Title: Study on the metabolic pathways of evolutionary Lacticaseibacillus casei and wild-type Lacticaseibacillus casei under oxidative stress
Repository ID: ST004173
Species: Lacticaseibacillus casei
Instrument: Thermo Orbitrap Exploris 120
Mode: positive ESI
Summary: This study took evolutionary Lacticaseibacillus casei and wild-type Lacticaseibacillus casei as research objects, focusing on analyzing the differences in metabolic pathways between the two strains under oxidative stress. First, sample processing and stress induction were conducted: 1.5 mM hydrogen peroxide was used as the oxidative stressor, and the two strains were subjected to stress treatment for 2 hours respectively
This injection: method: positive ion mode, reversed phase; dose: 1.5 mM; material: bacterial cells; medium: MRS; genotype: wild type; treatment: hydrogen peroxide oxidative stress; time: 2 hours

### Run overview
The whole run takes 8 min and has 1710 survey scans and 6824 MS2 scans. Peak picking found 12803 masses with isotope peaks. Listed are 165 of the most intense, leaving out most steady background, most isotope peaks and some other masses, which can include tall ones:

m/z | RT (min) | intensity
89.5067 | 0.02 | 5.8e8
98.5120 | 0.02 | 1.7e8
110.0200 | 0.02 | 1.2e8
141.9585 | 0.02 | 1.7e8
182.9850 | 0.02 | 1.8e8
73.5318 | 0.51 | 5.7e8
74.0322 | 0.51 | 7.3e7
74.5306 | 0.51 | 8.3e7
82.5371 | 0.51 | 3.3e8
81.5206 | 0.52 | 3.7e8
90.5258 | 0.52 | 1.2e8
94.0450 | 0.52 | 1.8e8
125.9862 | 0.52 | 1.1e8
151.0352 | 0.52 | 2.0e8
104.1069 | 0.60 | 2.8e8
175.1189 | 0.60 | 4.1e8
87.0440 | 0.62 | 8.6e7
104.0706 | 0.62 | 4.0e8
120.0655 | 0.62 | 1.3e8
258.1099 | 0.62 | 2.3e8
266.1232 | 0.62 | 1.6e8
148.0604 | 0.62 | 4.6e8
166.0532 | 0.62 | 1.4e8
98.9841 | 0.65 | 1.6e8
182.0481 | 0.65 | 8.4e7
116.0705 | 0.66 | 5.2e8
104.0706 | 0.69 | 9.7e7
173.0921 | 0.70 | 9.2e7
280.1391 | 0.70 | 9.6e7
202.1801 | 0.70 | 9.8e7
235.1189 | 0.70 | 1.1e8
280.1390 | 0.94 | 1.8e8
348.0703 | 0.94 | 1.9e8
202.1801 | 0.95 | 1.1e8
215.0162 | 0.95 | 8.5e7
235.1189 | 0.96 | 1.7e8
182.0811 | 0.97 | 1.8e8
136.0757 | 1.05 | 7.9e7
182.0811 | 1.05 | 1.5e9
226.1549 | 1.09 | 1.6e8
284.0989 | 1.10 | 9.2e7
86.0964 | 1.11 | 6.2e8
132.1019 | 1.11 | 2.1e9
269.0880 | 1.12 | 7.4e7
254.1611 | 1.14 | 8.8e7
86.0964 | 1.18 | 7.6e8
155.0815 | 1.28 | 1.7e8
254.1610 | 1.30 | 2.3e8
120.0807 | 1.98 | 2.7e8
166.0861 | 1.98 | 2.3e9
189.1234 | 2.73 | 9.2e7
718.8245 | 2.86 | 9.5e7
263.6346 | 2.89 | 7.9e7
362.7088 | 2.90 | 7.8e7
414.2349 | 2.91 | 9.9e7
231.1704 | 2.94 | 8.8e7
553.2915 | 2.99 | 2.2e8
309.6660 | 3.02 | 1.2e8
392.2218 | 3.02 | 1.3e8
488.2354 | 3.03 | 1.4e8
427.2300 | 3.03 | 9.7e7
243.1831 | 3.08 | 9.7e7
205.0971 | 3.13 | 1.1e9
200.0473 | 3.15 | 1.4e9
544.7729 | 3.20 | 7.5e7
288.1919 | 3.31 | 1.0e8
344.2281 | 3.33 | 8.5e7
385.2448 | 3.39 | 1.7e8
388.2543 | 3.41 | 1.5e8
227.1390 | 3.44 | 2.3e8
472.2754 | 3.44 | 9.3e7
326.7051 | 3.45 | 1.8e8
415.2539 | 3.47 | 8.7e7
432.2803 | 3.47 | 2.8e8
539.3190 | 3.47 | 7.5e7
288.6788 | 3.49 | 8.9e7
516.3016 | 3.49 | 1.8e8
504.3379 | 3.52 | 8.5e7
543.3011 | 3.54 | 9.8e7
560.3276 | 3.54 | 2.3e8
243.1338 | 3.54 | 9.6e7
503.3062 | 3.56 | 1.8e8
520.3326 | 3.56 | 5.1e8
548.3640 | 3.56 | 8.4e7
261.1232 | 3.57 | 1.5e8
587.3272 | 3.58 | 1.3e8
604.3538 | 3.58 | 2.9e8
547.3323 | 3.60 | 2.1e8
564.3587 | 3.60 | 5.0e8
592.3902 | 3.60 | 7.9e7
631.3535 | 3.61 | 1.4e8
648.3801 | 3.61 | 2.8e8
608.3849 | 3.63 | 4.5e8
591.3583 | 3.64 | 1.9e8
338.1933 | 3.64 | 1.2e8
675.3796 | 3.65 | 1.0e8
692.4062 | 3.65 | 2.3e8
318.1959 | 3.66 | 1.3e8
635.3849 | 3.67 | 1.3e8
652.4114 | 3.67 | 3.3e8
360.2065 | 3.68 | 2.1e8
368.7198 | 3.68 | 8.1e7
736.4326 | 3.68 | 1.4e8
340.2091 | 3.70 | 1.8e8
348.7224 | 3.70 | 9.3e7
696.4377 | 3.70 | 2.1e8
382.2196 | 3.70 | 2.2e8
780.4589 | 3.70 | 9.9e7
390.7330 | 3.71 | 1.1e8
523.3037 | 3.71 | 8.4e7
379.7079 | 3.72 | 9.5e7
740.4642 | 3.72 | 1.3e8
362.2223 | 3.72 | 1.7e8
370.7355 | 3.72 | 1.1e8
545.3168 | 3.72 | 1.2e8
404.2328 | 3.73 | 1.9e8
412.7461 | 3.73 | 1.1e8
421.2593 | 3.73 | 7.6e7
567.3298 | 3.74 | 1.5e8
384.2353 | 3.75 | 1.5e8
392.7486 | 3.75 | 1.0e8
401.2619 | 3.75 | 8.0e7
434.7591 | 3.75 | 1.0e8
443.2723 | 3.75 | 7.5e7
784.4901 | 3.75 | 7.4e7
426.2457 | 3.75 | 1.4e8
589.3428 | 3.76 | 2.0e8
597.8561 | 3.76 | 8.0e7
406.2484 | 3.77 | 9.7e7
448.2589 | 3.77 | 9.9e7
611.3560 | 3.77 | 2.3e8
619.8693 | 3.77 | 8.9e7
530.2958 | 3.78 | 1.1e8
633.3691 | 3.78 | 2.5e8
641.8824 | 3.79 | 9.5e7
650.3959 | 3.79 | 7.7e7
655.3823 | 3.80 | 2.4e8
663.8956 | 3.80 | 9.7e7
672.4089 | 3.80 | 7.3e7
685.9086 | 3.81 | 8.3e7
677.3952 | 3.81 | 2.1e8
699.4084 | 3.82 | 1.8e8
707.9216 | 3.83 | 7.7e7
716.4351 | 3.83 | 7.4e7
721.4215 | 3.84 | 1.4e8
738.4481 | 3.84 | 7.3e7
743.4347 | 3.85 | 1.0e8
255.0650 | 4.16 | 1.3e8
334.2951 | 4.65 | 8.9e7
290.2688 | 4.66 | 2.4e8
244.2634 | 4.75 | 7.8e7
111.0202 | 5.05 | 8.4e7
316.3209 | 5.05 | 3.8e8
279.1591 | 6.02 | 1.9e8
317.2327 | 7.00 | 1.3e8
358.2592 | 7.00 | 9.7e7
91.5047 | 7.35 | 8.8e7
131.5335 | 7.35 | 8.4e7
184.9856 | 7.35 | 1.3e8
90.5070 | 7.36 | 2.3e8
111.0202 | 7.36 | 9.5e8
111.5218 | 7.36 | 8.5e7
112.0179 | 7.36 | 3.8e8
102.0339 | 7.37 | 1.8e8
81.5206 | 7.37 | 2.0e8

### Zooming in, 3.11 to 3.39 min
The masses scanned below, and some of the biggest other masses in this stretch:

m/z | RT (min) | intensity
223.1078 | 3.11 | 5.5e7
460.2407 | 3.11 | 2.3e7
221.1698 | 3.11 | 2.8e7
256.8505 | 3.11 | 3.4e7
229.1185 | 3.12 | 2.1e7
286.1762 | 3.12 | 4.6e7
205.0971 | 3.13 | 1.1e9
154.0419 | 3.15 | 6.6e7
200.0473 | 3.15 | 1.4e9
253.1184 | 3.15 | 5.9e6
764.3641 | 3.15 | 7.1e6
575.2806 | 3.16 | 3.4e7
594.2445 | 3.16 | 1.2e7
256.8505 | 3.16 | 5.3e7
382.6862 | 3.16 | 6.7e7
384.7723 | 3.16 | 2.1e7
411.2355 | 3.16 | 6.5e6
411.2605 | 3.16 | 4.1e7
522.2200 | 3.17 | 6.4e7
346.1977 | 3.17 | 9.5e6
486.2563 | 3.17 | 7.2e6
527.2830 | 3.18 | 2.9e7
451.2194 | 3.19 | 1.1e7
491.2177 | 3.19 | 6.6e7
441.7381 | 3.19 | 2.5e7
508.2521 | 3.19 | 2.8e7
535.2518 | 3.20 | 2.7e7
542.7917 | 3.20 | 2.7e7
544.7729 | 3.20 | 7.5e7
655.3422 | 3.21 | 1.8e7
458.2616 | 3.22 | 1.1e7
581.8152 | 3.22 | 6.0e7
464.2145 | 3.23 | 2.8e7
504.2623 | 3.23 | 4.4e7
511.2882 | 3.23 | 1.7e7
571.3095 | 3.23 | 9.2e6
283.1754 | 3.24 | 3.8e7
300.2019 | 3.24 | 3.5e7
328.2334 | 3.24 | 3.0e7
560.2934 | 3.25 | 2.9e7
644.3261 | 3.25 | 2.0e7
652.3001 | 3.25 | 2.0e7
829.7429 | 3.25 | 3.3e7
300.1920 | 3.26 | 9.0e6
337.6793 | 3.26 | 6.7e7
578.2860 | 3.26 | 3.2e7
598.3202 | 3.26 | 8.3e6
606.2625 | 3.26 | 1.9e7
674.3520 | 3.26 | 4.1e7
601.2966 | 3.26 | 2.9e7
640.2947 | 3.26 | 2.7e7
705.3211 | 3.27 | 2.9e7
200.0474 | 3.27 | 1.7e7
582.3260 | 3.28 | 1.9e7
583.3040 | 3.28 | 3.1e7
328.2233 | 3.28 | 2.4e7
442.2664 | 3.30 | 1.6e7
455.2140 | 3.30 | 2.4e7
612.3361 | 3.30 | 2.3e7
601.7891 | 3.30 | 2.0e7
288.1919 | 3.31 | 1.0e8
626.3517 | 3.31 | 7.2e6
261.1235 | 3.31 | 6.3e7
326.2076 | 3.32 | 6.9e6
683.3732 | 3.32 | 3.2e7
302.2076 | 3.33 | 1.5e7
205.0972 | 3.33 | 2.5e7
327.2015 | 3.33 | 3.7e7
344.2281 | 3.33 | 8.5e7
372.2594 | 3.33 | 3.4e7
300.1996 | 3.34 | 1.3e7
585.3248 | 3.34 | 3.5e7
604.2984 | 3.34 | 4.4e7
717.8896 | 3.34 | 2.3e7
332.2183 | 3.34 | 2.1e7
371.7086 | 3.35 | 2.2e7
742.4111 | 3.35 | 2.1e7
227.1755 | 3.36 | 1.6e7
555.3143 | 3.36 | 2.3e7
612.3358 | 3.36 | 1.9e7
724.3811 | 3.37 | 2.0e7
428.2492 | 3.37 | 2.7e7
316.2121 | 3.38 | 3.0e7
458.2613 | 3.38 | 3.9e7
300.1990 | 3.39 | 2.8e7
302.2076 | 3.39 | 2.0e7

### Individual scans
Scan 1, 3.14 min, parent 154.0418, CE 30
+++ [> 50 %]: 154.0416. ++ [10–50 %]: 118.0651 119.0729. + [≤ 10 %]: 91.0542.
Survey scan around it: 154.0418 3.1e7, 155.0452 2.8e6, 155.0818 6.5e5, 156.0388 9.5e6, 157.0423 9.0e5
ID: The ion is C8H9ClN+. Possibly formed in the source. (p = 0.99).
Annotated peaks: 154.0416 C8H9ClN+ precursor | 119.0729 C8H9N+• | 118.0651 C8H8N+ loss of HCl | 91.0542 C7H7+ loss of CH2ClN

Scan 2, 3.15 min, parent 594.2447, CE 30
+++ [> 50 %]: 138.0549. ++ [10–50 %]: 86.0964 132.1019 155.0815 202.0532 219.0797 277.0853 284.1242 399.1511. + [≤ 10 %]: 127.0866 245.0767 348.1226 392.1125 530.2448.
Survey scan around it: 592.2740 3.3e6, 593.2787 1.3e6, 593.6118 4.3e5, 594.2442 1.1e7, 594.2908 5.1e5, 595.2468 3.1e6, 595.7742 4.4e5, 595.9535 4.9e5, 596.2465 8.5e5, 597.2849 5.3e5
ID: Likely formula C23H39N5O11S ([M+H]+, ion C23H40N5O11S+). (p = 0.94).
Annotated peaks: 530.2448 C22H36N5O10+ loss of CH4OS | 399.1511 C16H23N4O8+ | 392.1125 C14H22N3O8S+ | 348.1226 C13H22N3O6S+ | 284.1242 C12H18N3O5+ | 245.0767 C9H13N2O6+ | 202.0532 C8H12NO3S+ | 155.0815 C7H11N2O2+ | 138.0549 C7H8NO2+ | 132.1019 C6H14NO2+ | 127.0866 C6H11N2O+ | 86.0964 C5H12N+

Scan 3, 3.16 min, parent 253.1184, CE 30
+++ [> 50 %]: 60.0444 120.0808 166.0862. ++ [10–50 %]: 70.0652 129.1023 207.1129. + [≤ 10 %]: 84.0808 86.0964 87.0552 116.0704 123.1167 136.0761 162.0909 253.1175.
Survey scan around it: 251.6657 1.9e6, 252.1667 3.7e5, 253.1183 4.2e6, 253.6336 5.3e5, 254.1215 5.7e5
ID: Level 2: Ser-phe | C12H16N2O4 | [M+H]+ | NC(CO)C(=O)NC(Cc1ccccc1)C(=O)O A positional isomer or stereoisomer could give the same spectrum.
Annotated peaks: 253.1175 C12H17N2O4+ precursor | 207.1129 C11H15N2O2+ loss of CH2O2 | 166.0862 C9H12NO2+ (piece *NC(Cc1ccccc1)C(=O)O) | 162.0909 C10H12NO+ loss of C2H5NO3 | 136.0761 C8H10NO+ | 129.1023 C6H13N2O+ | 120.0808 C8H10N+ phenylalanine immonium | 87.0552 C3H7N2O+ | 86.0964 C5H12N+ | 84.0808 C5H10N+ | 70.0652 C4H8N+ | 60.0444 C2H6NO+

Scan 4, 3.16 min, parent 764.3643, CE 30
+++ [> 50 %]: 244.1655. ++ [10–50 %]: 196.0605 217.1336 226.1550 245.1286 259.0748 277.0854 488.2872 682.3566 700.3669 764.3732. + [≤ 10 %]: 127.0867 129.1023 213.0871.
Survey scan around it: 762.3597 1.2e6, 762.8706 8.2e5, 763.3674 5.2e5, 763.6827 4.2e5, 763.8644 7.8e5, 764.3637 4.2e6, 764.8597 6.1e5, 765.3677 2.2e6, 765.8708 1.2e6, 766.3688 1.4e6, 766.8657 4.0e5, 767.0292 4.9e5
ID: Likely formula C35H53N7O10S ([M+H]+, ion C35H54N7O10S+). (p = 0.91). Class: Polypeptides.
Annotated peaks: 764.3732 C35H54N7O10S+ precursor | 700.3669 C34H50N7O9+ loss of CH4OS | 682.3566 C34H48N7O8+ | 245.1286 C14H17N2O2+ | 244.1655 C11H22N3O3+ | 226.1550 C11H20N3O2+ | 217.1336 C13H17N2O+ | 213.0871 C9H13N2O4+ | 129.1023 C6H13N2O+ | 127.0867 C6H11N2O+
Candidates for C35H53N7O10S [M+H]+, with the chance of each: 23% CS(=O)CCC(NC(=O)C(N)CCC(=O)O)C(=O)N1CCCC1C(=O)NC(Cc1ccccc1)C(=O)N1CCCC1C(=O)NC(CCCCN)C(=O)O (in silico) | 77% other

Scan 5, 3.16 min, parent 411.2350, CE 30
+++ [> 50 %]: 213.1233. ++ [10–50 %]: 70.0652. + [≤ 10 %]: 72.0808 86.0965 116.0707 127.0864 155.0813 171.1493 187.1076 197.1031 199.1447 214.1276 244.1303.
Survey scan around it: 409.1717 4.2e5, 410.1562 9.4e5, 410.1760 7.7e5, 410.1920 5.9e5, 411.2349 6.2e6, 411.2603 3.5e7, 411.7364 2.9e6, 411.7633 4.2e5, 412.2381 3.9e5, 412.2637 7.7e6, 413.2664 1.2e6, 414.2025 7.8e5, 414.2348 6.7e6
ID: Likely formula C18H30N6O5 ([M+H]+, ion C18H31N6O5+). (p = 0.96). Class: Polypeptides.
Annotated peaks: 213.1233 C10H17N2O3+ | 187.1076 C8H15N2O3+ | 171.1493 C9H19N2O+ | 116.0707 C5H10NO2+ | 72.0808 C4H10N+ | 70.0652 C4H8N+

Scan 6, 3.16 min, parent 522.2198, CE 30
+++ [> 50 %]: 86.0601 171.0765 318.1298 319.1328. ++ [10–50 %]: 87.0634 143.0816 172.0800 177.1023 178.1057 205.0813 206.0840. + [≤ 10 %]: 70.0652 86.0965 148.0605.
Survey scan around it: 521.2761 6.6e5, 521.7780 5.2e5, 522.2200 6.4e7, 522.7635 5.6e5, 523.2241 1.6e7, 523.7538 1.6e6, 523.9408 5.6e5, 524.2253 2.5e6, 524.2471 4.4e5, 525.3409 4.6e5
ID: Likely formula C23H31N5O9 ([M+H]+, ion C23H32N5O9+). (p = 0.99).
Annotated peaks: 318.1298 C12H20N3O7+ | 205.0813 C7H13N2O5+ | 177.1023 C10H13N2O+ | 171.0765 C7H11N2O3+ | 148.0605 C5H10NO4+ | 143.0816 C6H11N2O2+ | 86.0965 C5H12N+ | 86.0601 C4H8NO+ | 70.0652 C4H8N+

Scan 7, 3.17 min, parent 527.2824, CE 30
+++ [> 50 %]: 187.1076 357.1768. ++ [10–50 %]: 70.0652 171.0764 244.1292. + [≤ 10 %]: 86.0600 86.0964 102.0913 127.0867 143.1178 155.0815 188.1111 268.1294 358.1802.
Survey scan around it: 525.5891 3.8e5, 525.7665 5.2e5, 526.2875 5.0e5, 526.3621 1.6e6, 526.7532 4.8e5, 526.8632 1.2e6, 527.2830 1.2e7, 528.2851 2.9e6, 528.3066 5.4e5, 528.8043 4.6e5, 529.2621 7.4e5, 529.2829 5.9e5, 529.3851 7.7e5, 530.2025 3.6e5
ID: Likely formula C23H38N6O8 ([M+H]+, ion C23H39N6O8+). (p = 0.98).
Annotated peaks: 357.1768 C15H25N4O6+ | 268.1294 C12H18N3O4+ | 244.1292 C10H18N3O4+ | 187.1076 C8H15N2O3+ | 171.0764 C7H11N2O3+ | 155.0815 C7H11N2O2+ | 143.1178 C7H15N2O+ | 102.0913 C5H12NO+ | 86.0600 C4H8NO+ | 70.0652 C4H8N+
Candidates for C23H38N6O8 [M+H]+, with the chance of each: 8% CC(C)CC(NC(=O)CN)C(=O)N1CC(O)CC1C(=O)NCC(=O)N1CCCC1C(=O)NC(C)C(=O)O (in silico) | 4% CCC(C)C(NC(=O)CN)C(=O)N1CC(O)CC1C(=O)NCC(=O)N1CCCC1C(=O)NC(C)C(=O)O (in silico) | 88% other

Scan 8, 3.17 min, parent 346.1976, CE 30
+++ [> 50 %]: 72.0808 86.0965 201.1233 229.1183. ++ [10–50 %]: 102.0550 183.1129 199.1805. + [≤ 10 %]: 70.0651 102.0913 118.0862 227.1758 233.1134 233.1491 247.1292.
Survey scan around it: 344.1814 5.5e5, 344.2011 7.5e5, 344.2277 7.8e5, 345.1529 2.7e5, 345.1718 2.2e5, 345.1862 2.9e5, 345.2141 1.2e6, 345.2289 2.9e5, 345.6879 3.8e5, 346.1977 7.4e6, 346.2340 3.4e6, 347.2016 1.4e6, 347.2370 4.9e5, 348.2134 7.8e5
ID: Likely formula C15H27N3O6 ([M+H]+, ion C15H28N3O6+). (p = 0.97).
Annotated peaks: 247.1292 C10H19N2O5+ loss of C5H9NO | 233.1491 C10H21N2O4+ | 233.1134 C9H17N2O5+ | 229.1183 C10H17N2O4+ | 227.1758 C12H23N2O2+ | 201.1233 C9H17N2O3+ | 199.1805 C11H23N2O+ | 183.1129 C9H15N2O2+ | 118.0862 C5H12NO2+ | 102.0913 C5H12NO+ | 102.0550 C4H8NO2+ | 86.0965 C5H12N+ | 72.0808 C4H10N+ | 70.0651 C4H8N+

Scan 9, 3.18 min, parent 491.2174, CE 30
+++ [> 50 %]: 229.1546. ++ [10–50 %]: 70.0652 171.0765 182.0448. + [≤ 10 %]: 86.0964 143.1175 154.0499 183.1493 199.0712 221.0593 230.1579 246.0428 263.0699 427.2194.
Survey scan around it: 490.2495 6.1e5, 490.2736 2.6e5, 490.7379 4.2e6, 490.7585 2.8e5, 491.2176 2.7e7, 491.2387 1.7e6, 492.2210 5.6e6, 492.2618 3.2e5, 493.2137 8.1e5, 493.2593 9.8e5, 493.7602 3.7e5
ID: The ion is C20H35N4O8S+. (p = 1.00). Class: Polypeptides.
Annotated peaks: 246.0428 C9H12NO5S+ | 229.1546 C11H21N2O3+ | 183.1493 C10H19N2O+ | 182.0448 C8H8NO4+ | 171.0765 C7H11N2O3+ | 70.0652 C4H8N+

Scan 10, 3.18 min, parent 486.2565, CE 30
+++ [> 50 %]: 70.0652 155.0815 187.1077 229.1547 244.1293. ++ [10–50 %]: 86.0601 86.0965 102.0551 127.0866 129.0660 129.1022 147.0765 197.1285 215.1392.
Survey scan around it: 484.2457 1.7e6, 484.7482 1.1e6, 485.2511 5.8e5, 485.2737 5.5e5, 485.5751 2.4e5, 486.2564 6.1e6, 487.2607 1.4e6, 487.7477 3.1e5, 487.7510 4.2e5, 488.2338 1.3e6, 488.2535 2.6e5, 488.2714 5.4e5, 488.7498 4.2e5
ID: Likely formula C21H35N5O8 ([M+H]+, ion C21H36N5O8+). (p = 0.91). Class: Polypeptides.
Annotated peaks: 244.1293 C10H18N3O4+ | 229.1547 C11H21N2O3+ | 215.1392 C10H19N2O3+ | 197.1285 C10H17N2O2+ | 187.1077 C8H15N2O3+ | 155.0815 C7H11N2O2+ | 147.0765 C5H11N2O3+ | 129.1022 C6H13N2O+ | 129.0660 C5H9N2O2+ | 127.0866 C6H11N2O+ | 102.0551 C4H8NO2+ | 86.0965 C5H12N+ | 86.0601 C4H8NO+ | 70.0652 C4H8N+

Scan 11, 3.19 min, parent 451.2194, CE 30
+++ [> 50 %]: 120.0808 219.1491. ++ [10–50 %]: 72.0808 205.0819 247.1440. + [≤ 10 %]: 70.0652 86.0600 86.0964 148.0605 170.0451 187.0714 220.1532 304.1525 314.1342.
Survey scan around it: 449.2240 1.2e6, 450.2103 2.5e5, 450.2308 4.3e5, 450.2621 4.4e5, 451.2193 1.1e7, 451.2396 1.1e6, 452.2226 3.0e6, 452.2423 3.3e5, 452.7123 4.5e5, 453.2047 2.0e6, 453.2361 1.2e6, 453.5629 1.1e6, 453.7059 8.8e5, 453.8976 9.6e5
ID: Likely formula C21H30N4O7 ([M+H]+, ion C21H31N4O7+). (p = 1.00). Class: Polypeptides.
Annotated peaks: 247.1440 C14H19N2O2+ | 219.1491 C13H19N2O+ | 205.0819 C7H13N2O5+ | 187.0714 C7H11N2O4+ | 148.0605 C5H10NO4+ | 120.0808 C8H10N+ | 86.0964 C5H12N+ | 72.0808 C4H10N+ | 70.0652 C4H8N+
Candidates for C21H30N4O7 [M+H]+, with the chance of each: 16% CC(C)C(NC(=O)C(N)Cc1ccccc1)C(=O)NCC(=O)NC(CCC(=O)O)C(=O)O (in silico) | 84% other

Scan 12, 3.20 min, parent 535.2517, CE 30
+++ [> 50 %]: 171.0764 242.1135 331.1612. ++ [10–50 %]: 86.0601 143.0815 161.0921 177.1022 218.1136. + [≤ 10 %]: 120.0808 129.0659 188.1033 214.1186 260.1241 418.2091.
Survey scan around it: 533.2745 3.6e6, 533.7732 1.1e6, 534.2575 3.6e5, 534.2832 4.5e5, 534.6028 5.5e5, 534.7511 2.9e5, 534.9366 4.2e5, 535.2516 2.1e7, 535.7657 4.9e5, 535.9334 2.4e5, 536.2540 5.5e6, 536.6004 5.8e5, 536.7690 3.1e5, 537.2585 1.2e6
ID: Likely formula C24H34N6O8 ([M+H]+, ion C24H35N6O8+). (p = 0.98). Class: Carboxylic acids and derivatives.
Annotated peaks: 418.2091 C20H28N5O5+ | 331.1612 C13H23N4O6+ | 260.1241 C10H18N3O5+ | 242.1135 C10H16N3O4+ | 218.1136 C8H16N3O4+ | 214.1186 C9H16N3O3+ | 188.1033 C7H14N3O3+ | 177.1022 C10H13N2O+ | 171.0764 C7H11N2O3+ | 161.0921 C6H13N2O3+ | 143.0815 C6H11N2O2+ | 129.0659 C5H9N2O2+ | 120.0808 C8H10N+ | 86.0601 C4H8NO+
Candidates for C24H34N6O8 [M+H]+, with the chance of each: 19% CC(NC(=O)C(C)NC(=O)CNC(=O)C1CC(O)CN1C(=O)C(Cc1ccccc1)NC(=O)CN)C(=O)O (in silico) | 81% other

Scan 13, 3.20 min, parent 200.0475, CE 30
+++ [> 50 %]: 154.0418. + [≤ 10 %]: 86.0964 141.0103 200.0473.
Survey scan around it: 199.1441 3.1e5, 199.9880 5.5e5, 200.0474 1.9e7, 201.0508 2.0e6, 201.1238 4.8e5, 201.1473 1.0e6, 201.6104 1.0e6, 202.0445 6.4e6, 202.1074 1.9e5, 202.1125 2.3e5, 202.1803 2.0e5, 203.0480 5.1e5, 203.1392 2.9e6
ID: [M+H]+ of C9H10ClNO2; best candidate, uncertain: Fenclonine, NC(Cc1ccc(Cl)cc1)C(=O)O. (p = 0.55).
Annotated peaks: 200.0473 C9H11ClNO2+ precursor | 154.0418 C8H9ClN+ loss of CH2O2
Candidates for C9H10ClNO2 [M+H]+, with the chance of each: 55% Fenclonine, NC(Cc1ccc(Cl)cc1)C(=O)O | 14% 2-Chloro-phenylalanine, NC(Cc1ccccc1Cl)C(=O)O | 9% 3-chloro-phenylalanine, NC(Cc1cccc(Cl)c1)C(=O)O | 22% other

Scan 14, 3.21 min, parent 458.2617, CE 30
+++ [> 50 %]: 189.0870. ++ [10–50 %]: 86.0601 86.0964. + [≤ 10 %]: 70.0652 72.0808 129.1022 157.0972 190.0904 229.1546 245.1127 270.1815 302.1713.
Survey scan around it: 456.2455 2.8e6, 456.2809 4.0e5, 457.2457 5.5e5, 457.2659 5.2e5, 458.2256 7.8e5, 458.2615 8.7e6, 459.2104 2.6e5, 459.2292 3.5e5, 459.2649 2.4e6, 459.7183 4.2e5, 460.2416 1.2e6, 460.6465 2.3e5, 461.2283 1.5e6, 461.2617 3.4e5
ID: Ion formula probably C20H36N5O7+. (p = 0.76).
Annotated peaks: 229.1546 C11H21N2O3+ | 189.0870 C7H13N2O4+ | 157.0972 C7H13N2O2+ | 86.0964 C5H12N+ | 86.0601 C4H8NO+ | 70.0652 C4H8N+

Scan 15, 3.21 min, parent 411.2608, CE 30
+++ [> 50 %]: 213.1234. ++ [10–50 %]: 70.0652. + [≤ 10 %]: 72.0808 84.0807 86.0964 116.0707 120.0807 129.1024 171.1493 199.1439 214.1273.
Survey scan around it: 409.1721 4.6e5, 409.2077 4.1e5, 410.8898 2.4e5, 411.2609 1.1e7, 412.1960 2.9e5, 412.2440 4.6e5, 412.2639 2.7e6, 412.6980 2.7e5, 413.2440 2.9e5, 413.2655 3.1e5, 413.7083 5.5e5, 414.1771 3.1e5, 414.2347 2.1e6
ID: Likely CC(C)C(N)C(=O)NC(C(=O)N1CCCC1C(=O)N1CCCC1C(=O)O)C(C)C or a close isomer (C20H34N4O5, [M+H]+). (p = 0.76).
Annotated peaks: 213.1234 C10H17N2O3+ | 171.1493 C9H19N2O+ | 116.0707 C5H10NO2+ | 72.0808 C4H10N+ | 70.0652 C4H8N+

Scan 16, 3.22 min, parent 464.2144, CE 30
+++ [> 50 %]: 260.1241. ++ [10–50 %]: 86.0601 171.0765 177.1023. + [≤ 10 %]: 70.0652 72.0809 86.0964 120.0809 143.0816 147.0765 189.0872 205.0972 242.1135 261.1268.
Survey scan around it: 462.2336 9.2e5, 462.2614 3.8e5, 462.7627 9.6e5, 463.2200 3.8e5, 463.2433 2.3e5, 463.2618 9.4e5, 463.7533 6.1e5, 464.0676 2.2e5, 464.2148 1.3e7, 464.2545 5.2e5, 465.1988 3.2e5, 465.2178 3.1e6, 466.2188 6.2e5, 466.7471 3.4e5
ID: Likely formula C21H29N5O7 ([M+H]+, ion C21H30N5O7+). (p = 0.99). Class: Carboxylic acids and derivatives.
Annotated peaks: 260.1241 C10H18N3O5+ | 189.0872 C7H13N2O4+ | 177.1023 C10H13N2O+ | 171.0765 C7H11N2O3+ | 147.0765 C5H11N2O3+ | 143.0816 C6H11N2O2+ | 120.0809 C8H10N+ | 86.0601 C4H8NO+ | 70.0652 C4H8N+
Candidates for C21H29N5O7 [M+H]+, with the chance of each: 22% CC(NC(=O)CNC(=O)C1CC(O)CN1C(=O)C(Cc1ccccc1)NC(=O)CN)C(=O)O (in silico) | 78% other

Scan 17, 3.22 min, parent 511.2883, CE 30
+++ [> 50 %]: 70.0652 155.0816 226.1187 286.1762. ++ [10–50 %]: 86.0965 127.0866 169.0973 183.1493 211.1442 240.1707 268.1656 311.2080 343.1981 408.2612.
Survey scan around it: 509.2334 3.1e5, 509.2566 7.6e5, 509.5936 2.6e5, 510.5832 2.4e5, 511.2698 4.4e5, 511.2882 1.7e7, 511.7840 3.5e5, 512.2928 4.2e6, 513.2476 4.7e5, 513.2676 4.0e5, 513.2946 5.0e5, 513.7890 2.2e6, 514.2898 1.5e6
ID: Likely formula C23H38N6O7 ([M+H]+, ion C23H39N6O7+). (p = 0.99). Class: Polypeptides.
Annotated peaks: 408.2612 C20H34N5O4+ | 343.1981 C15H27N4O5+ | 311.2080 C15H27N4O3+ | 286.1762 C13H24N3O4+ | 268.1656 C13H22N3O3+ | 240.1707 C12H22N3O2+ | 226.1187 C10H16N3O3+ | 211.1442 C11H19N2O2+ | 183.1493 C10H19N2O+ | 169.0973 C8H13N2O2+ | 155.0816 C7H11N2O2+ | 127.0866 C6H11N2O+ | 86.0965 C5H12N+ | 70.0652 C4H8N+

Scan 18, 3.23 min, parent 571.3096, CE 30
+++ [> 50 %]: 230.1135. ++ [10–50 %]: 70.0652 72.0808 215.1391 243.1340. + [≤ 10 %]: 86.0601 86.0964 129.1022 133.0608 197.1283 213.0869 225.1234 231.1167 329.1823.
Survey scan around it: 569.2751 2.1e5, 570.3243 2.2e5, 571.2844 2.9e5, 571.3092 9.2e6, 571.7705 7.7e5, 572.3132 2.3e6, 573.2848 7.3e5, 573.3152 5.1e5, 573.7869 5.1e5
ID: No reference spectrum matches. Formula: undetermined. Low-mass fragments fit 72.0808 C4H10N+, 70.0652 C4H8N+. Often a marker: 70.0652 (proline immonium); isomers are possible.

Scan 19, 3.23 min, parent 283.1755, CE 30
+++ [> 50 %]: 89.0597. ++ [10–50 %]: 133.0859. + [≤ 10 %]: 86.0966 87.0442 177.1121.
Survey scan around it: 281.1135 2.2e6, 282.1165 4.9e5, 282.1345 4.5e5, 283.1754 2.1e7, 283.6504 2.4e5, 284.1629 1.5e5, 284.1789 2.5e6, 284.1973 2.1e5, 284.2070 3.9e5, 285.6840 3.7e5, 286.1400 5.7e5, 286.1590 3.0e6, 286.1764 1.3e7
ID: Likely Hexaethylene glycol, OCCOCCOCCOCCOCCOCCO (C12H26O7, [M+H]+). (p = 0.83). Class: Organooxygen compounds.
Annotated peaks: 133.0859 C6H13O3+ (piece *CCOCCOCCO) | 89.0597 C4H9O2+ (piece *CCOCCO)
Candidates for C12H26O7 [M+H]+, with the chance of each: 83% Hexaethylene glycol, OCCOCCOCCOCCOCCOCCO | 17% other

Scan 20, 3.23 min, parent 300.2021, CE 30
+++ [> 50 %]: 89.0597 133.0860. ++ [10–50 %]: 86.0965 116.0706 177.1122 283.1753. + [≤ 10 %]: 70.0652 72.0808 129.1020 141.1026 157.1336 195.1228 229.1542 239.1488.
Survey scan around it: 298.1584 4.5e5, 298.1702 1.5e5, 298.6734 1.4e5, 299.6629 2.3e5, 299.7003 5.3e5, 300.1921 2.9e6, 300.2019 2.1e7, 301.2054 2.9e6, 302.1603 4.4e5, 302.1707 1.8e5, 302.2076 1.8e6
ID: Appears at about the same time as scan 19, and the two masses fit one molecule, C12H26O7, as [M+H]+ there and [M+NH4]+ here. C12H26O7, seen as [M+NH4]+; assigned to Hexaethylene glycol, OCCOCCOCCOCCOCCOCCO. (p = 0.97).
Annotated peaks: 283.1753 C12H27O7+ loss of NH3 | 133.0860 C6H13O3+ (piece *CCOCCOCCO) | 89.0597 C4H9O2+ (piece *CCOCCO)
Candidates for C12H26O7 [M+NH4]+, with the chance of each: 97% Hexaethylene glycol, OCCOCCOCCOCCOCCOCCO | 3% other

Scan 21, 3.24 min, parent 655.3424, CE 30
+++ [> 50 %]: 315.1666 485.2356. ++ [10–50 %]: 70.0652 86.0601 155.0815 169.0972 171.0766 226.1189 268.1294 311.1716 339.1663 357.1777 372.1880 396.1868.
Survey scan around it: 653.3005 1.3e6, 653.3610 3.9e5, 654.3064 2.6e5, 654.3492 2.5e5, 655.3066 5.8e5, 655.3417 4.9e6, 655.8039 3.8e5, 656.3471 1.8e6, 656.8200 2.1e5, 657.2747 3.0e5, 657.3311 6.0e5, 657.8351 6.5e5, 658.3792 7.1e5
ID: Likely formula C28H46N8O10 ([M+H]+, ion C28H47N8O10+). (p = 0.79).
Annotated peaks: 485.2356 C20H33N6O8+ | 372.1880 C15H26N5O6+ | 339.1663 C15H23N4O5+ | 315.1666 C13H23N4O5+ | 311.1716 C14H23N4O4+ | 268.1294 C12H18N3O4+ | 226.1189 C10H16N3O3+ | 171.0766 C7H11N2O3+ | 169.0972 C8H13N2O2+ | 155.0815 C7H11N2O2+ | 86.0601 C4H8NO+ | 70.0652 C4H8N+

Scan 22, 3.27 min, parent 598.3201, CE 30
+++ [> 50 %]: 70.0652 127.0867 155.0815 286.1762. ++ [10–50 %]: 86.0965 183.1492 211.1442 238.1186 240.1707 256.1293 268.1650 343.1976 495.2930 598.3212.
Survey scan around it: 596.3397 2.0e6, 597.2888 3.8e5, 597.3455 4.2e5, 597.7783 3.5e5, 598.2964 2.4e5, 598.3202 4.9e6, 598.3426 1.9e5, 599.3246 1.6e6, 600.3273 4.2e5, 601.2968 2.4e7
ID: Likely formula C26H43N7O9 ([M+H]+, ion C26H44N7O9+). (p = 0.90). Class: Polypeptides.
Annotated peaks: 598.3212 C26H44N7O9+ precursor | 495.2930 C23H39N6O6+ | 343.1976 C15H27N4O5+ | 286.1762 C13H24N3O4+ | 268.1650 C13H22N3O3+ | 256.1293 C11H18N3O4+ | 240.1707 C12H22N3O2+ | 238.1186 C11H16N3O3+ | 211.1442 C11H19N2O2+ | 183.1492 C10H19N2O+ | 155.0815 C7H11N2O2+ | 127.0867 C6H11N2O+ | 86.0965 C5H12N+ | 70.0652 C4H8N+

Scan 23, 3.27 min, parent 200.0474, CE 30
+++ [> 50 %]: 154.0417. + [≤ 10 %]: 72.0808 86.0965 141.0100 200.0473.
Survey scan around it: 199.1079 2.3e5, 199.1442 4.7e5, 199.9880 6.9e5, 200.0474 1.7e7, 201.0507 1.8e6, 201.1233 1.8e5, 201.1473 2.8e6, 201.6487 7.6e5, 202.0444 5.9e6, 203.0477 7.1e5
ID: [M+H]+ of C9H10ClNO2; best candidate, uncertain: Fenclonine, NC(Cc1ccc(Cl)cc1)C(=O)O. (p = 0.55). Class: Carboxylic acids and derivatives.
Annotated peaks: 200.0473 C9H11ClNO2+ precursor | 154.0417 C8H9ClN+ loss of CH2O2
Candidates for C9H10ClNO2 [M+H]+, with the chance of each: 55% Fenclonine, NC(Cc1ccc(Cl)cc1)C(=O)O | 14% 2-Chloro-phenylalanine, NC(Cc1ccccc1Cl)C(=O)O | 9% 3-chloro-phenylalanine, NC(Cc1cccc(Cl)c1)C(=O)O | 22% other

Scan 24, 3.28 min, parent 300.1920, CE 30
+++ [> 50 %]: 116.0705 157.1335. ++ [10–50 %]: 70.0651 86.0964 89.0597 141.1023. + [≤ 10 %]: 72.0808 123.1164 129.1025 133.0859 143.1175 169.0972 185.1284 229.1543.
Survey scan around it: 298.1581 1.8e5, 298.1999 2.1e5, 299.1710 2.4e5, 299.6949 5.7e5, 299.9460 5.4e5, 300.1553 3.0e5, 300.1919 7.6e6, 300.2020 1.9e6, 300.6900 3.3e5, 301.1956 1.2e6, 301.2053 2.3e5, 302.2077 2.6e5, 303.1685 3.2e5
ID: Likely formula C14H25N3O4 ([M+H]+, ion C14H26N3O4+). (p = 0.99). Class: Carboxylic acids and derivatives.
Annotated peaks: 185.1284 C9H17N2O2+ | 169.0972 C8H13N2O2+ | 157.1335 C8H17N2O+ | 141.1023 C7H13N2O+ | 129.1025 C6H13N2O+ | 123.1164 C9H15+ | 116.0705 C5H10NO2+ | 86.0964 C5H12N+ | 70.0651 C4H8N+
Candidates for C14H25N3O4 [M+H]+, with the chance of each: 50% Ala-Ile-Pro, CCC(C)C(NC(=O)C(C)N)C(=O)N1CCCC1C(=O)O | 4% Ala-Leu-Pro, CC(C)CC(NC(=O)C(C)N)C(=O)N1CCCC1C(=O)O | 3% Leu-Ala-Pro, CC(C)CC(N)C(=O)NC(C)C(=O)N1CCCC1C(=O)O | 43% other

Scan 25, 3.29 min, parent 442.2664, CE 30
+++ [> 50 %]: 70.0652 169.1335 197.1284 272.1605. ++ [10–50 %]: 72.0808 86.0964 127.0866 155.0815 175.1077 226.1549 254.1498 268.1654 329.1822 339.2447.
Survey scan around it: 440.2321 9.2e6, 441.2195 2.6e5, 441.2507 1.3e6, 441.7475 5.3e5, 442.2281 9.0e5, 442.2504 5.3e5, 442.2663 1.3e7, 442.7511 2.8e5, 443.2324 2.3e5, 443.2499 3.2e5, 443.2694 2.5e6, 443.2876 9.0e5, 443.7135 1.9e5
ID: Tentatively CCC(C)C(N)C(=O)N1CCCC1C(=O)NCC(=O)NC(C(=O)NCC(=O)O)C(C)C or a related isomer (C20H35N5O6, [M+H]+). (p = 0.51). Class: Polypeptides.
Annotated peaks: 329.1822 C14H25N4O5+ | 272.1605 C12H22N3O4+ | 268.1654 C13H22N3O3+ | 254.1498 C12H20N3O3+ | 226.1549 C11H20N3O2+ | 197.1284 C10H17N2O2+ | 175.1077 C7H15N2O3+ | 169.1335 C9H17N2O+ | 155.0815 C7H11N2O2+ | 127.0866 C6H11N2O+ | 86.0964 C5H12N+ | 72.0808 C4H10N+ | 70.0652 C4H8N+

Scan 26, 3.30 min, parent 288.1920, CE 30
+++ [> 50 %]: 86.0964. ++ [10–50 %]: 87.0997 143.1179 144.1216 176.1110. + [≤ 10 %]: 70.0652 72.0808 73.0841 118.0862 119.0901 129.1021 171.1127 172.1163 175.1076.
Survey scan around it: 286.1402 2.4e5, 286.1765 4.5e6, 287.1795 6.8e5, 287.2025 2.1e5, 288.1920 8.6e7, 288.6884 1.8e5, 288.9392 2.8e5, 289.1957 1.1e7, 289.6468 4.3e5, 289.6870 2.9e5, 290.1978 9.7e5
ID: Tentatively Ile-Gly-Val, CCC(C)C(N)C(=O)NCC(=O)NC(C(=O)O)C(C)C or a related isomer (C13H25N3O4, [M+H]+). (p = 0.53). Class: Polypeptides.
Annotated peaks: 175.1076 C7H15N2O3+ | 171.1127 C8H15N2O2+ | 143.1179 C7H15N2O+ | 129.1021 C6H13N2O+ | 118.0862 C5H12NO2+ | 86.0964 C5H12N+ | 72.0808 C4H10N+

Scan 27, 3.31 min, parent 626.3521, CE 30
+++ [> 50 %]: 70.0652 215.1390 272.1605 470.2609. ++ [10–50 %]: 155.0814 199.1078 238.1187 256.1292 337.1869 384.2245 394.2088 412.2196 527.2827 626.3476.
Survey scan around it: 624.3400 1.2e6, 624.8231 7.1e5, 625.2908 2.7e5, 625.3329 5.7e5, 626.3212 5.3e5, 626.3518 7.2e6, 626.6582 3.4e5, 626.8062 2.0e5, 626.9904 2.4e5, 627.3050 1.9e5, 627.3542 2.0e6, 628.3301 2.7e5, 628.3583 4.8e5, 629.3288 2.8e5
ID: Likely formula C28H47N7O9 ([M+H]+, ion C28H48N7O9+). (p = 0.93).
Annotated peaks: 626.3476 C28H48N7O9+ precursor | 527.2827 C23H39N6O8+ loss of C5H9NO | 470.2609 C21H36N5O7+ | 412.2196 C18H30N5O6+ | 394.2088 C18H28N5O5+ | 384.2245 C17H30N5O5+ | 337.1869 C16H25N4O4+ | 272.1605 C12H22N3O4+ | 256.1292 C11H18N3O4+ | 238.1187 C11H16N3O3+ | 215.1390 C10H19N2O3+ | 199.1078 C9H15N2O3+ | 155.0814 C7H11N2O2+ | 70.0652 C4H8N+

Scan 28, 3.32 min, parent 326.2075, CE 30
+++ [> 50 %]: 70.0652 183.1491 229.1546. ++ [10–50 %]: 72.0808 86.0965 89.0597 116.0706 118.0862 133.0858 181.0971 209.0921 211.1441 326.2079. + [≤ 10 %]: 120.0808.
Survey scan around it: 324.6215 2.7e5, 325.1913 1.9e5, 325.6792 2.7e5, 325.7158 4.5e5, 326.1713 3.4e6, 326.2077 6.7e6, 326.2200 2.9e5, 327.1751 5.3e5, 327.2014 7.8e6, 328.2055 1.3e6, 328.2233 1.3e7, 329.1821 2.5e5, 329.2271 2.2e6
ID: Likely formula C16H27N3O4 ([M+H]+, ion C16H28N3O4+). (p = 0.91).
Annotated peaks: 326.2079 C16H28N3O4+ precursor | 229.1546 C11H21N2O3+ loss of C5H7NO | 211.1441 C11H19N2O2+ | 209.0921 C10H13N2O3+ | 183.1491 C10H19N2O+ | 181.0971 C9H13N2O2+ | 120.0808 C8H10N+ | 118.0862 C5H12NO2+ | 116.0706 C5H10NO2+ | 86.0965 C5H12N+ | 72.0808 C4H10N+ | 70.0652 C4H8N+
Candidates for C16H27N3O4 [M+H]+, with the chance of each: 39% Pro-Ile-Pro, CCC(C)C(NC(=O)C1CCCN1)C(=O)N1CCCC1C(=O)O | 7% Pro-Leu-Pro, CC(C)CC(NC(=O)C1CCCN1)C(=O)N1CCCC1C(=O)O | 4% Ile-Pro-Pro, CCC(C)C(N)C(=O)N1CCCC1C(=O)N1CCCC1C(=O)O | 50% other

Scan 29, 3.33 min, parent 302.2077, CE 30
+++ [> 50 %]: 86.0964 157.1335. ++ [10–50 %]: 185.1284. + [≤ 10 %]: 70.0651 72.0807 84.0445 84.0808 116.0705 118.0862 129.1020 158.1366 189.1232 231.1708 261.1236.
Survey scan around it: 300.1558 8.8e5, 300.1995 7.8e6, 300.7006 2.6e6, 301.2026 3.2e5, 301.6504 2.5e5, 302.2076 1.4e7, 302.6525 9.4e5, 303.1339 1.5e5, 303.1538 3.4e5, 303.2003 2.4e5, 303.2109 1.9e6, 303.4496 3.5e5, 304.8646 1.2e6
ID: Tentatively Ala-Ile-Val, CCC(C)C(NC(=O)C(C)N)C(=O)NC(C(=O)O)C(C)C or a related isomer (C14H27N3O4, [M+H]+). (p = 0.58).
Annotated peaks: 189.1232 C8H17N2O3+ | 185.1284 C9H17N2O2+ | 157.1335 C8H17N2O+ | 118.0862 C5H12NO2+ | 116.0705 C5H10NO2+ | 86.0964 C5H12N+ | 72.0807 C4H10N+ | 70.0651 C4H8N+

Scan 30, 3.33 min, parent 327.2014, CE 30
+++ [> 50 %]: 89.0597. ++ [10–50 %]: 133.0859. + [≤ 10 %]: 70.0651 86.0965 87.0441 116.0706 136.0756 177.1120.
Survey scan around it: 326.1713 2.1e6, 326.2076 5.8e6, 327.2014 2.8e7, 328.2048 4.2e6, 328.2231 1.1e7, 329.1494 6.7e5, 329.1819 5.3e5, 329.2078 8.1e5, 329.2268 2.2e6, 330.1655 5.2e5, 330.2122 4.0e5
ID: C14H30O8, seen as [M+H]+; assigned to heptaethylene glycol, OCCOCCOCCOCCOCCOCCOCCO. (p = 0.97). Class: Organooxygen compounds.
Annotated peaks: 177.1120 C8H17O4+ (piece *CCOCCOCCOCCO) | 133.0859 C6H13O3+ (piece *CCOCCOCCO) | 89.0597 C4H9O2+ (piece *CCOCCO)
Candidates for C14H30O8 [M+H]+, with the chance of each: 97% heptaethylene glycol, OCCOCCOCCOCCOCCOCCOCCO | 3% other

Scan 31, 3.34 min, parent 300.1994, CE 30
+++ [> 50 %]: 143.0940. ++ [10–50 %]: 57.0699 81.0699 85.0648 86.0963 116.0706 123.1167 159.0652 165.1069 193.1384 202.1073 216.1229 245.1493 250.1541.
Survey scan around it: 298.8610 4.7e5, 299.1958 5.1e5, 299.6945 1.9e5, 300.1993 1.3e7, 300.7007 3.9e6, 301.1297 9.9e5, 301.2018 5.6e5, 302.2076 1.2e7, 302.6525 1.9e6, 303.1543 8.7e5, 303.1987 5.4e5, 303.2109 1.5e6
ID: Likely multiply charged ion. Another ion of the same compound would help confirm this. (p = 0.90)

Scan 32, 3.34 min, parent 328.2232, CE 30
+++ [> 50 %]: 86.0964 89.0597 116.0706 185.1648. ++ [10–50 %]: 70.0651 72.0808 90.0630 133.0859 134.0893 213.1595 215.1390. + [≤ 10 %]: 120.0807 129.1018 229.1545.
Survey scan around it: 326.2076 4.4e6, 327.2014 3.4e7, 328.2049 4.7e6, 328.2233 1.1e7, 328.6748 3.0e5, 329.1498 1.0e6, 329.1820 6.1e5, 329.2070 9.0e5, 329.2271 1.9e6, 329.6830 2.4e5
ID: Tentatively Leu-Val-Pro, CC(C)CC(N)C(=O)NC(C(=O)N1CCCC1C(=O)O)C(C)C or a related isomer (C16H29N3O4, [M+H]+). (p = 0.51).
Annotated peaks: 229.1545 C11H21N2O3+ loss of C5H9NO | 215.1390 C10H19N2O3+ | 213.1595 C11H21N2O2+ | 185.1648 C10H21N2O+ | 120.0807 C8H10N+ | 116.0706 C5H10NO2+ | 86.0964 C5H12N+ | 72.0808 C4H10N+ | 70.0651 C4H8N+
Candidates for C16H29N3O4 [M+H]+, with the chance of each: 9% Leu-Val-Pro, CC(C)CC(N)C(=O)NC(C(=O)N1CCCC1C(=O)O)C(C)C | 5% Ile-Val-Pro, CCC(C)C(N)C(=O)NC(C(=O)N1CCCC1C(=O)O)C(C)C | 86% other

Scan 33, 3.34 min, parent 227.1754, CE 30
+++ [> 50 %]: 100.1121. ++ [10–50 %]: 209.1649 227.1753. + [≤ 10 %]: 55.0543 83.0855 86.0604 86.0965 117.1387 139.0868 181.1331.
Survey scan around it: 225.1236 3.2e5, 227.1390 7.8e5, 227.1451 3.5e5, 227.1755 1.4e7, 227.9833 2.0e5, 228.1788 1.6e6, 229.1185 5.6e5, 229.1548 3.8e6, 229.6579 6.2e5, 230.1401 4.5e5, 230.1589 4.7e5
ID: The ion is C12H23N2O2+. (p = 1.00).
Annotated peaks: 227.1753 C12H23N2O2+ precursor | 209.1649 C12H21N2O+ loss of H2O | 100.1121 C6H14N+

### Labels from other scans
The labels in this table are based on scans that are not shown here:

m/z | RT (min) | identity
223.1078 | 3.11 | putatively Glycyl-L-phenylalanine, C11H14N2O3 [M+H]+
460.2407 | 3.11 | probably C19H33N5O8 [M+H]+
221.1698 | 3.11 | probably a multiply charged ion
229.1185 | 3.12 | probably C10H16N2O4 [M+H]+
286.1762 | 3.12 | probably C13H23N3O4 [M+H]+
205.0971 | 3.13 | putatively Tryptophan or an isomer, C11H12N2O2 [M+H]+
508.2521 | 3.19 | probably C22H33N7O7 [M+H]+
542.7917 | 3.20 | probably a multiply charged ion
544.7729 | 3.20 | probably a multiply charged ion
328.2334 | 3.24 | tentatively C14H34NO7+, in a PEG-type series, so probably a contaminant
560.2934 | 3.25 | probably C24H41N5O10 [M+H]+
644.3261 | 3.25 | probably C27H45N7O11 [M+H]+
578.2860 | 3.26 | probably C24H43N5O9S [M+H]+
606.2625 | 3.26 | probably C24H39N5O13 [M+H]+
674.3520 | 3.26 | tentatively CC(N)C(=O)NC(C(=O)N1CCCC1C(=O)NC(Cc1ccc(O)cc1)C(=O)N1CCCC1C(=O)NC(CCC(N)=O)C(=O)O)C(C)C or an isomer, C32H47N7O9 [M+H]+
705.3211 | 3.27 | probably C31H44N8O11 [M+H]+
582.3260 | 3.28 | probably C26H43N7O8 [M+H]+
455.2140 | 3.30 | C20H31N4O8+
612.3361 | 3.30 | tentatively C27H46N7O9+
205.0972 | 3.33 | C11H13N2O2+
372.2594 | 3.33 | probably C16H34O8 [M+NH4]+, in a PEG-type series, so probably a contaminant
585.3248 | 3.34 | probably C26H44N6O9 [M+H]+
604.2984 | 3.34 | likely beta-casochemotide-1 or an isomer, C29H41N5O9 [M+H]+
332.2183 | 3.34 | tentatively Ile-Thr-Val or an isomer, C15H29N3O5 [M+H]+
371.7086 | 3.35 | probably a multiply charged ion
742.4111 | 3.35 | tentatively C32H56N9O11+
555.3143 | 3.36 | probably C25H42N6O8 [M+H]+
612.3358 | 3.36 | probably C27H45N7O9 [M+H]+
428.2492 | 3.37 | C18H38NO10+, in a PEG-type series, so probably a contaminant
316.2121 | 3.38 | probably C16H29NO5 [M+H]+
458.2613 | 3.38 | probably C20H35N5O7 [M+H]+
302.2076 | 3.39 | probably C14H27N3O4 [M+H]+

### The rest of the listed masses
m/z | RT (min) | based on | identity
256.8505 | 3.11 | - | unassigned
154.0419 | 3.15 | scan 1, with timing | C8H9ClN+, probably an in-source fragment of the molecule that gives 200.0473 (tentatively Fenclonine), often an added standard
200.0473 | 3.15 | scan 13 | tentatively Fenclonine, C9H10ClNO2 [M+H]+, often an added standard
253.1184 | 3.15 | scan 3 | putatively Ser-phe, C12H16N2O4 [M+H]+
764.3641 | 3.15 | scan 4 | probably C35H53N7O10S [M+H]+
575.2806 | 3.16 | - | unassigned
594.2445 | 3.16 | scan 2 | probably C23H39N5O11S [M+H]+
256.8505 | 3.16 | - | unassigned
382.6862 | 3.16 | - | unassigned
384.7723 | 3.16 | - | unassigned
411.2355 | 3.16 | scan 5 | probably C18H30N6O5 [M+H]+
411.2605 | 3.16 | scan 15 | likely CC(C)C(N)C(=O)NC(C(=O)N1CCCC1C(=O)N1CCCC1C(=O)O)C(C)C or an isomer, C20H34N4O5 [M+H]+
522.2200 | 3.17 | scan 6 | probably C23H31N5O9 [M+H]+
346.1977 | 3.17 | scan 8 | probably C15H27N3O6 [M+H]+
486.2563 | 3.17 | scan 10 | probably C21H35N5O8 [M+H]+
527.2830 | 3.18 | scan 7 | probably C23H38N6O8 [M+H]+
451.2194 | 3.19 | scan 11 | probably C21H30N4O7 [M+H]+
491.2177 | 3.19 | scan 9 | C20H35N4O8S+
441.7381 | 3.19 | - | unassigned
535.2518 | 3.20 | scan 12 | probably C24H34N6O8 [M+H]+
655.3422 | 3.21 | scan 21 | probably C28H46N8O10 [M+H]+
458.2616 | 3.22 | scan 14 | tentatively C20H36N5O7+
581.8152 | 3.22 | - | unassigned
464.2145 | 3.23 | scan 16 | probably C21H29N5O7 [M+H]+
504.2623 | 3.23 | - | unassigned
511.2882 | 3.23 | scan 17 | probably C23H38N6O7 [M+H]+
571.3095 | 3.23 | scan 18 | unassigned
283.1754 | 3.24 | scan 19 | likely Hexaethylene glycol, C12H26O7 [M+H]+, usually a lab contaminant
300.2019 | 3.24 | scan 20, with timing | probably [M+NH4]+ of the molecule that gives 283.1754 (likely Hexaethylene glycol), usually a lab contaminant
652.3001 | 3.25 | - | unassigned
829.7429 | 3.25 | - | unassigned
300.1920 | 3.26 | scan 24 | probably C14H25N3O4 [M+H]+
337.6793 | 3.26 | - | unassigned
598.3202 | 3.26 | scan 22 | probably C26H43N7O9 [M+H]+
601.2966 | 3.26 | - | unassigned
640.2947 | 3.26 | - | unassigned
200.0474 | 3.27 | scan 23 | tentatively Fenclonine, C9H10ClNO2 [M+H]+, often an added standard
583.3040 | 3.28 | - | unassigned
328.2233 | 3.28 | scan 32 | tentatively Leu-Val-Pro or an isomer, C16H29N3O4 [M+H]+
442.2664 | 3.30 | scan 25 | tentatively CCC(C)C(N)C(=O)N1CCCC1C(=O)NCC(=O)NC(C(=O)NCC(=O)O)C(C)C or an isomer, C20H35N5O6 [M+H]+
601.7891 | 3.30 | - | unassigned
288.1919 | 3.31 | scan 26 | tentatively Ile-Gly-Val or an isomer, C13H25N3O4 [M+H]+
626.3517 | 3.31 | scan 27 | probably C28H47N7O9 [M+H]+
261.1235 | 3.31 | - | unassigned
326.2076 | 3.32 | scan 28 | probably C16H27N3O4 [M+H]+
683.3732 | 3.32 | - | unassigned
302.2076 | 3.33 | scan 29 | tentatively Ala-Ile-Val or an isomer, C14H27N3O4 [M+H]+
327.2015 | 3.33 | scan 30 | heptaethylene glycol, C14H30O8 [M+H]+, usually a lab contaminant
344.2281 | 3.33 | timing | probably [M+NH4]+ of the molecule that gives 327.2015 (heptaethylene glycol), usually a lab contaminant
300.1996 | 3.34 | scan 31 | probably a multiply charged ion
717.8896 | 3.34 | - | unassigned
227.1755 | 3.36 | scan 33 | C12H23N2O2+
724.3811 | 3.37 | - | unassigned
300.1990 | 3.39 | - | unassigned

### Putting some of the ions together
- At 3.15 min, 2 masses probably come from one molecule, tentatively Fenclonine (C9H10ClNO2), often an added standard: 200.0473 [M+H]+ and 154.0419 fragment.
- At 3.24 min, 2 masses probably come from one molecule, likely Hexaethylene glycol (C12H26O7), usually a lab contaminant: 283.1754 [M+H]+ and 300.2019 [M+NH4]+.
- At 3.33 min, 2 masses probably come from one molecule, heptaethylene glycol (C14H30O8), usually a lab contaminant: 327.2015 [M+H]+ and 344.2281 [M+NH4]+.